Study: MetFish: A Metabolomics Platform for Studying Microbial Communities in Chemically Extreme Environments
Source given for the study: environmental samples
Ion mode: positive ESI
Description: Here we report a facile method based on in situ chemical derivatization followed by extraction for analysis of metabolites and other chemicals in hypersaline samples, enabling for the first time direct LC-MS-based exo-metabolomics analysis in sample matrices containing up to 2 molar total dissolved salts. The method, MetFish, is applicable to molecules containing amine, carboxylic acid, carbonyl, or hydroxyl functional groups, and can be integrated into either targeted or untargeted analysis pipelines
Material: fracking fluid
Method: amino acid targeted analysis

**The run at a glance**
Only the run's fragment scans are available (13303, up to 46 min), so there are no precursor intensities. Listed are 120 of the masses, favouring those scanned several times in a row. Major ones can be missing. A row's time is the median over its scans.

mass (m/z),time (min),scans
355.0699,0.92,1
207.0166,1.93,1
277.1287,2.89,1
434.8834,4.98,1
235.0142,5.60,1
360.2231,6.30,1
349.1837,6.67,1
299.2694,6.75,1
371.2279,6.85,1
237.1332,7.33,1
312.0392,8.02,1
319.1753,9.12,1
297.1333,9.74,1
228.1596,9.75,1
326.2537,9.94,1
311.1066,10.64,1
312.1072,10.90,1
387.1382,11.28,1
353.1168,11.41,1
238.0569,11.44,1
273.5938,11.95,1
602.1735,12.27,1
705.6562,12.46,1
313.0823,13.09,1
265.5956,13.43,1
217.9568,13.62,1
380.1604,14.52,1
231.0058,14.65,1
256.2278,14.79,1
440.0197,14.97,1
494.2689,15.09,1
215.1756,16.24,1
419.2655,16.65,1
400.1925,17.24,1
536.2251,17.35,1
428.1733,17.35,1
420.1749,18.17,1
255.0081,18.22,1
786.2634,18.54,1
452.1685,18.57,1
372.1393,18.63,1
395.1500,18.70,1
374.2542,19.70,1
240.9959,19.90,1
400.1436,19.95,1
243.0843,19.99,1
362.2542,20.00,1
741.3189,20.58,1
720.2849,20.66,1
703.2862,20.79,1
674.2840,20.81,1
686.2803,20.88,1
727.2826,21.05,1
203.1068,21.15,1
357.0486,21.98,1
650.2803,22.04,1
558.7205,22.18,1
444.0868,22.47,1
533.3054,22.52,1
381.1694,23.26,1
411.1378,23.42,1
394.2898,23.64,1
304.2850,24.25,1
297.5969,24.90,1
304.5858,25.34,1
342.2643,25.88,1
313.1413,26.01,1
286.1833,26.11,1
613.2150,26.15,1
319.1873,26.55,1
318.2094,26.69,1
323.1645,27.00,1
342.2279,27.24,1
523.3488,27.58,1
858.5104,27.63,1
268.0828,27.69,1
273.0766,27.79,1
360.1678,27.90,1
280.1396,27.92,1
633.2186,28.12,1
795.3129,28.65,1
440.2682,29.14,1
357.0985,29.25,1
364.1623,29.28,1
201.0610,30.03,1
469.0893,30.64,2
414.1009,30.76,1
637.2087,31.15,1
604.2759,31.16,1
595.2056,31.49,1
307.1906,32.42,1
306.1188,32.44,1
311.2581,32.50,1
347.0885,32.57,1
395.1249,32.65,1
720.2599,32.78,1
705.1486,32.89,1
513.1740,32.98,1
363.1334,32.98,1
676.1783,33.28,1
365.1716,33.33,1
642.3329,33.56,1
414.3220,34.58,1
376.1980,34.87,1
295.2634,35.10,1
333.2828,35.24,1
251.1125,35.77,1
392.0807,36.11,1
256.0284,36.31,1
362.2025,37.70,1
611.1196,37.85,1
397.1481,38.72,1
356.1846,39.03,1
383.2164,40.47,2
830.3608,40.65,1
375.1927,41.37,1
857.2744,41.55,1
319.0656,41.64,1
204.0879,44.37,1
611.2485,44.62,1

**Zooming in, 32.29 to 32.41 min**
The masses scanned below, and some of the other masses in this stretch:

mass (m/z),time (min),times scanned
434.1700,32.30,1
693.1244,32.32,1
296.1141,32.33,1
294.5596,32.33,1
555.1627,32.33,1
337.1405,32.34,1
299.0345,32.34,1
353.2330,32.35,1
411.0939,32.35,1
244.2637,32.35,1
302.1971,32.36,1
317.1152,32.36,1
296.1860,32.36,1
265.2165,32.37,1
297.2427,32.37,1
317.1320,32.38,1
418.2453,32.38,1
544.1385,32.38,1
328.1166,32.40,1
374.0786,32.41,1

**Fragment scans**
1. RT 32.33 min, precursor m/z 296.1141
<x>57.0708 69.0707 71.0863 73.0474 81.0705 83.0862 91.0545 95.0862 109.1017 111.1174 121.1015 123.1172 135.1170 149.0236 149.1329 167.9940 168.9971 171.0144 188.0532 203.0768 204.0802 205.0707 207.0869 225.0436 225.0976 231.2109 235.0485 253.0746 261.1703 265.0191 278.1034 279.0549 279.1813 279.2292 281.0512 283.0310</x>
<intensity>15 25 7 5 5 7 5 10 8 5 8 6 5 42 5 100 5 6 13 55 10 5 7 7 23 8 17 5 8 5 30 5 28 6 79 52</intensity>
Neutral losses: H2O to 278.1034. By mass alone: 135.1170 C10H15+, 123.1172 C9H15+, 121.1015 C9H13+, 109.1017 C8H13+, 95.0862 C7H11+, 83.0862 C6H11+, 81.0705 C6H9+, 71.0863 C5H11+, 69.0707 C5H9+, 57.0708 C4H9+. No formula scored well. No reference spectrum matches.

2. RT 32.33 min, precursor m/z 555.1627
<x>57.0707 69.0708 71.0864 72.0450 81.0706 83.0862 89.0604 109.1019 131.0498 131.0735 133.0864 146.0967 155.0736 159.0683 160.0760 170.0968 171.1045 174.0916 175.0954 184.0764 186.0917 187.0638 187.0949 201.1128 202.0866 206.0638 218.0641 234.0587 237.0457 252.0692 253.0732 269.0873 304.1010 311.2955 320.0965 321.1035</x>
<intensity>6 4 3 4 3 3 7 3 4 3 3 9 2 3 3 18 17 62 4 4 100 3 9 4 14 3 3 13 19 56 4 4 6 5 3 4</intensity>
By mass alone: 146.0967 C10H12N+, 89.0604 C4H9O2+, 57.0707 C4H9+. No formula scored well. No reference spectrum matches.

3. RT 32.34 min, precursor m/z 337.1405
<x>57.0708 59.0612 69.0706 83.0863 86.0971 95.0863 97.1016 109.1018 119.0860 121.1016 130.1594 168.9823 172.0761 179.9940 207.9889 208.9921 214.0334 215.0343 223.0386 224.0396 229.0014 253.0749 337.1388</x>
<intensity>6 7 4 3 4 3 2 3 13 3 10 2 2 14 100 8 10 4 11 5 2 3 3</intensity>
Best ion formula, uncertain: C17H25N2OS2+.
Chance of each structure for C17H24N2OS2 [M+H]+: 0.29 CC(C)(C)CC(C)(C)NC(=O)CSc1nc2ccccc2s1; 0.71 not listed
Peak assignments: m/z 57.0708 C4H9+; m/z 59.0612 C2H7N2+; m/z 119.0860 C9H11+; m/z 130.1594 C8H20N+; m/z 179.9940 C8H6NS2+; m/z 207.9889 C9H6NOS2+; m/z 337.1388 precursor

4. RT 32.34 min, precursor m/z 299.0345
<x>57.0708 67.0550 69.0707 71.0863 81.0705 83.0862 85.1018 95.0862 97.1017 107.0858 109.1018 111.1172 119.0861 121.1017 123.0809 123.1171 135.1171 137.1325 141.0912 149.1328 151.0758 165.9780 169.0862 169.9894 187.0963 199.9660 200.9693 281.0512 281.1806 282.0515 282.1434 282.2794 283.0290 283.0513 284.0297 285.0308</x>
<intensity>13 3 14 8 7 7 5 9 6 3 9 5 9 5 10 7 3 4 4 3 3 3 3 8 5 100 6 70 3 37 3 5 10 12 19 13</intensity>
By mass alone: 119.0861 C9H11+, 97.1017 C7H13+, 95.0862 C7H11+, 83.0862 C6H11+, 81.0705 C6H9+, 71.0863 C5H11+, 69.0707 C5H9+, 57.0708 C4H9+. No formula scored well. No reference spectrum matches.

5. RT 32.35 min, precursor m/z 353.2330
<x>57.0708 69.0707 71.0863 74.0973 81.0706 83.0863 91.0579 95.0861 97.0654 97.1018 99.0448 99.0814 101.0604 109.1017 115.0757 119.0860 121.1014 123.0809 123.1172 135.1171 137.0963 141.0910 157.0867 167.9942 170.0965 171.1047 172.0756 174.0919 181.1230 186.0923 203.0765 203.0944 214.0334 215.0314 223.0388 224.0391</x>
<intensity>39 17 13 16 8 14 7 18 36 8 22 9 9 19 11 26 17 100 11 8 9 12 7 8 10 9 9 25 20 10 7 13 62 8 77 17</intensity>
Best ion formula, uncertain: C20H33O5+.
Peak assignments: m/z 57.0708 C4H9+; m/z 69.0707 C5H9+; m/z 71.0863 C5H11+; m/z 81.0706 C6H9+; m/z 83.0863 C6H11+; m/z 95.0861 C7H11+; m/z 97.0654 C6H9O+; m/z 97.1018 C7H13+; m/z 99.0448 C5H7O2+; m/z 99.0814 C6H11O+; m/z 101.0604 C5H9O2+; m/z 109.1017 C8H13+; m/z 115.0757 C6H11O2+; m/z 119.0860 C9H11+; m/z 121.1014 C9H13+; m/z 123.0809 C8H11O+; m/z 123.1172 C9H15+; m/z 135.1171 C10H15+; m/z 137.0963 C9H13O+; m/z 141.0910 C8H13O2+; m/z 157.0867 C8H13O3+; m/z 181.1230 C11H17O2+

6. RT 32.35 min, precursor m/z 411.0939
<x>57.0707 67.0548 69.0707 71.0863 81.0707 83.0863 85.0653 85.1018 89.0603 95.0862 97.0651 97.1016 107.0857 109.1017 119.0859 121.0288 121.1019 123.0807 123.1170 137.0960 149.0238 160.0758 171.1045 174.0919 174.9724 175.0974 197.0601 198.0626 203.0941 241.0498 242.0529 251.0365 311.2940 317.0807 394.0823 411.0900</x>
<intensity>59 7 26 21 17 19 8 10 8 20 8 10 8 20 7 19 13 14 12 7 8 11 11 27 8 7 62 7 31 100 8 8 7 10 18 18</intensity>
By mass alone: 123.1170 C9H15+, 121.1019 C9H13+, 119.0859 C9H11+, 109.1017 C8H13+, 107.0857 C8H11+, 97.1016 C7H13+, 97.0651 C6H9O+, 95.0862 C7H11+, 89.0603 C4H9O2+, 85.1018 C6H13+, 85.0653 C5H9O+, 83.0863 C6H11+, 81.0707 C6H9+, 71.0863 C5H11+, 69.0707 C5H9+, 67.0548 C5H7+, 57.0707 C4H9+. Ranked ion formulas (unconfirmed): C19H15N4O7+, score 0.25. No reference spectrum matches.

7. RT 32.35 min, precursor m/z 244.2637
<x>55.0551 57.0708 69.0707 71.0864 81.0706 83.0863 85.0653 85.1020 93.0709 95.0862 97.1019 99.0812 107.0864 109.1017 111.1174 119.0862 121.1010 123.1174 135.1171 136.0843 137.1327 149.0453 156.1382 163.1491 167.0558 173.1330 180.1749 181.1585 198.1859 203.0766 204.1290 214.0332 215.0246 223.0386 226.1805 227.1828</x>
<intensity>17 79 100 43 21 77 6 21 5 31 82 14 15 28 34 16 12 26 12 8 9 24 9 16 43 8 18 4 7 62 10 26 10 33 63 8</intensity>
Composition C15H34NO+; not identified further.
Peak assignments: m/z 55.0551 C4H7+; m/z 57.0708 C4H9+; m/z 69.0707 C5H9+; m/z 71.0864 C5H11+; m/z 81.0706 C6H9+; m/z 83.0863 C6H11+; m/z 85.0653 C5H9O+; m/z 85.1020 C6H13+; m/z 95.0862 C7H11+; m/z 97.1019 C7H13+; m/z 99.0812 C6H11O+; m/z 109.1017 C8H13+; m/z 111.1174 C8H15+; m/z 123.1174 C9H15+

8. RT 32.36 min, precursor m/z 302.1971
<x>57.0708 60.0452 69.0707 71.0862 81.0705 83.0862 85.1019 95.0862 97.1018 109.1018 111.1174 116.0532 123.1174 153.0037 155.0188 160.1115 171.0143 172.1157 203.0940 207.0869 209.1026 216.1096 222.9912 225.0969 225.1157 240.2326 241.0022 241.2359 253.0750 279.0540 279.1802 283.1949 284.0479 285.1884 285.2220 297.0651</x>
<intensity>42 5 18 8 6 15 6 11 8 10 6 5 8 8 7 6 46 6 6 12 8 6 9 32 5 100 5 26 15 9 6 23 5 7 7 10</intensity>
By mass alone: 123.1174 C9H15+, 111.1174 C8H15+, 109.1018 C8H13+, 97.1018 C7H13+, 95.0862 C7H11+, 85.1019 C6H13+, 83.0862 C6H11+, 81.0705 C6H9+, 71.0862 C5H11+, 69.0707 C5H9+, 57.0708 C4H9+. No formula scored well. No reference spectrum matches.

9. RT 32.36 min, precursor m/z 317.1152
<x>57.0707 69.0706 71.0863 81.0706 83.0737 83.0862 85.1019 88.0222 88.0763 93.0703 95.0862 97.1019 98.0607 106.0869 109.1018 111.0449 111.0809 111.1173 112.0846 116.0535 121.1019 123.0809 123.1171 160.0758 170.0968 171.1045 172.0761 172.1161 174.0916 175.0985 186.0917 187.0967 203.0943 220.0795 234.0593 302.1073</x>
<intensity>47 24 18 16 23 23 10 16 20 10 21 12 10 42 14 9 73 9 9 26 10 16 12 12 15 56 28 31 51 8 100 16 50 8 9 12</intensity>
Best ion formula, uncertain: C16H22KO4+. This ion alone may not settle the call.

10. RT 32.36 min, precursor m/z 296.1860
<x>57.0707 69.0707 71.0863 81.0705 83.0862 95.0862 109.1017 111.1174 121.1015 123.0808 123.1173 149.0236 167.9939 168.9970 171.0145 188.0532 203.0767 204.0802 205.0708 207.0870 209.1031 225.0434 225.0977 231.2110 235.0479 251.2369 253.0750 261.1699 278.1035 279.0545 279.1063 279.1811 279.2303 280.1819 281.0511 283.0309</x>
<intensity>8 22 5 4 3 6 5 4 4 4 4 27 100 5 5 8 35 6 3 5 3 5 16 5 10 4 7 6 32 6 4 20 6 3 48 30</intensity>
Composition C16H26NO4+; not identified further. Much of the strong signal is not assigned to this ion.

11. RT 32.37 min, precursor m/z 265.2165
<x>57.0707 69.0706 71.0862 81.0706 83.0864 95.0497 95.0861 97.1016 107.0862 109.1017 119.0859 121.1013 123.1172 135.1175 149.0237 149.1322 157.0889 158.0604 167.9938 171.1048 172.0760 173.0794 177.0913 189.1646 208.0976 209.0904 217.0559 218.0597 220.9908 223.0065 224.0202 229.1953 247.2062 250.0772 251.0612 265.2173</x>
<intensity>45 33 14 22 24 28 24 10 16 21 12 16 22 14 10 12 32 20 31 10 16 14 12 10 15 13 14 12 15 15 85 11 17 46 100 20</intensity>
Composition C17H29O2+; not identified further.

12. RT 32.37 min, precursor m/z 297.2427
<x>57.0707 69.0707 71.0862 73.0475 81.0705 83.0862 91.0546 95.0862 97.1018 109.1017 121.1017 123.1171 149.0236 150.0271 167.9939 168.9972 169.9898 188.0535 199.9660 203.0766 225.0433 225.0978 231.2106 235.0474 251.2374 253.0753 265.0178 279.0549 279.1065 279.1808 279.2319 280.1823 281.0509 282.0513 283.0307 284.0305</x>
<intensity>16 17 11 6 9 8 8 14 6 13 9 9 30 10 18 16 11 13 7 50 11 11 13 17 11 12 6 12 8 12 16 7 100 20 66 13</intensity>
Composition C18H33O3+; not identified further. Much of the strong signal is not assigned to this ion.

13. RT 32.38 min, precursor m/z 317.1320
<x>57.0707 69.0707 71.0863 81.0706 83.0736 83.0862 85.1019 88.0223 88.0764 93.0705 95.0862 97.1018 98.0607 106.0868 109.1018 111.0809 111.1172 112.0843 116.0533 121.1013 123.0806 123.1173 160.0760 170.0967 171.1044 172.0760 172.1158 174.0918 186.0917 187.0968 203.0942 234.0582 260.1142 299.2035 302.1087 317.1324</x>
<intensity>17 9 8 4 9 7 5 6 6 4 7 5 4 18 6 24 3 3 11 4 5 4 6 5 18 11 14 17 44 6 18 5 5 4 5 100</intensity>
C17H21N2O2S+; most likely C17H20N2O2S as [M+H]+. No structure assigned.
Peak assignments: m/z 57.0707 C4H9+; m/z 69.0707 C5H9+; m/z 71.0863 C5H11+; m/z 81.0706 C6H9+; m/z 83.0862 C6H11+; m/z 85.1019 C6H13+; m/z 88.0223 C3H6NS+; m/z 88.0764 C4H10NO+; m/z 93.0705 C7H9+; m/z 95.0862 C7H11+; m/z 97.1018 C7H13+; m/z 98.0607 C5H8NO+; m/z 106.0868 C4H12NO2+; m/z 109.1018 C8H13+; m/z 111.0809 C7H11O+; m/z 111.1172 C8H15+; m/z 116.0533 C5H10NS+; m/z 121.1013 C9H13+; m/z 123.0806 C8H11O+; m/z 123.1173 C9H15+; m/z 160.0760 C10H10NO+; m/z 172.0760 C11H10NO+; m/z 186.0917 C12H12NO+; m/z 203.0942 C12H13NO2+•; m/z 302.1087 C16H18N2O2S+•; m/z 317.1324 precursor

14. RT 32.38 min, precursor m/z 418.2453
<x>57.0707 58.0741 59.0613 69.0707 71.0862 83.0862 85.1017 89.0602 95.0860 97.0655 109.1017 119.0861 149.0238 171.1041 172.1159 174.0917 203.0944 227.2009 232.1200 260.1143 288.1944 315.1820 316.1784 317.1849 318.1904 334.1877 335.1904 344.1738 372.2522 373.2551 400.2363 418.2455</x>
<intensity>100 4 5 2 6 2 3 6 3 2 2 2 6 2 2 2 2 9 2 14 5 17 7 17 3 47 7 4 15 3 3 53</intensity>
Ranked ion formulas (unconfirmed): C20H36NO8+, score 0.75. Under C20H36NO8+: fragments: 334.1877 C15H28NO7+, 316.1784 C15H26NO6+, 315.1820 C16H27O6+, 260.1143 C11H18NO6+, 227.2009 C14H27O2+, 149.0238 C8H5O3+, 89.0602 C4H9O2+, 71.0862 C5H11+, 57.0707 C4H9+. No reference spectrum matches.

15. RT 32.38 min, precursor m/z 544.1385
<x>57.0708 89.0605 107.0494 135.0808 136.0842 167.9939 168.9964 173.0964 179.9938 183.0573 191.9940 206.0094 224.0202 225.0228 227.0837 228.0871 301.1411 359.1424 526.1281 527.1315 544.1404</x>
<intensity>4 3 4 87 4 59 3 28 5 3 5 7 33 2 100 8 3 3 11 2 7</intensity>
C28H31ClNO4S2+; most likely C28H30ClNO4S2 as [M+H]+. No structure assigned. Class: Benzothiazoles.
Chance of each structure for C28H30ClNO4S2 [M+H]+: 0.21 CC(C)(c1ccc(OCC(O)CCl)cc1)c1ccc(OCC(O)CSc2nc3ccccc3s2)cc1 (in silico); 0.79 not listed
Peak assignments: m/z 107.0494 C7H7O+; m/z 135.0808 C9H11O+; m/z 167.9939 C7H6NS2+; m/z 173.0964 C12H13O+; m/z 179.9938 C8H6NS2+; m/z 191.9940 C9H6NS2+; m/z 206.0094 C10H8NS2+; m/z 224.0202 C10H10NOS2+; m/z 227.0837 C12H16ClO2+; m/z 526.1281 C28H29ClNO3S2+ (H2O lost); m/z 544.1404 precursor

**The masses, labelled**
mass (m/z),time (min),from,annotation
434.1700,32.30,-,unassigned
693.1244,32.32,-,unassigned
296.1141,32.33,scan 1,unassigned
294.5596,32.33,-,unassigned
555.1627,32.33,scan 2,unassigned
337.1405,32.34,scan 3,tentatively C17H25N2OS2+
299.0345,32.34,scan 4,unassigned
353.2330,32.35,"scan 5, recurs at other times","tentatively C20H33O5+ (perhaps background, or a peak's tail)"
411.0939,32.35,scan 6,unassigned
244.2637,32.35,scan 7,C15H34NO+
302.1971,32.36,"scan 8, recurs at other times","unassigned (perhaps background, or a peak's tail)"
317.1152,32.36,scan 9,tentatively C16H22KO4+
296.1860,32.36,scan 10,probably C16H26NO4+ (the spectrum may be mixed)
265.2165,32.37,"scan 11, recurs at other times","probably C17H29O2+ (perhaps background, or a peak's tail)"
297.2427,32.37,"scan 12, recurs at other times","probably C18H33O3+ (the spectrum may be mixed) (perhaps background, or a peak's tail)"
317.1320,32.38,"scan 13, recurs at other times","probably C17H20N2O2S [M+H]+ (perhaps background, or a peak's tail)"
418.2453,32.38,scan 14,unassigned
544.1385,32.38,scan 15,probably C28H30ClNO4S2 [M+H]+
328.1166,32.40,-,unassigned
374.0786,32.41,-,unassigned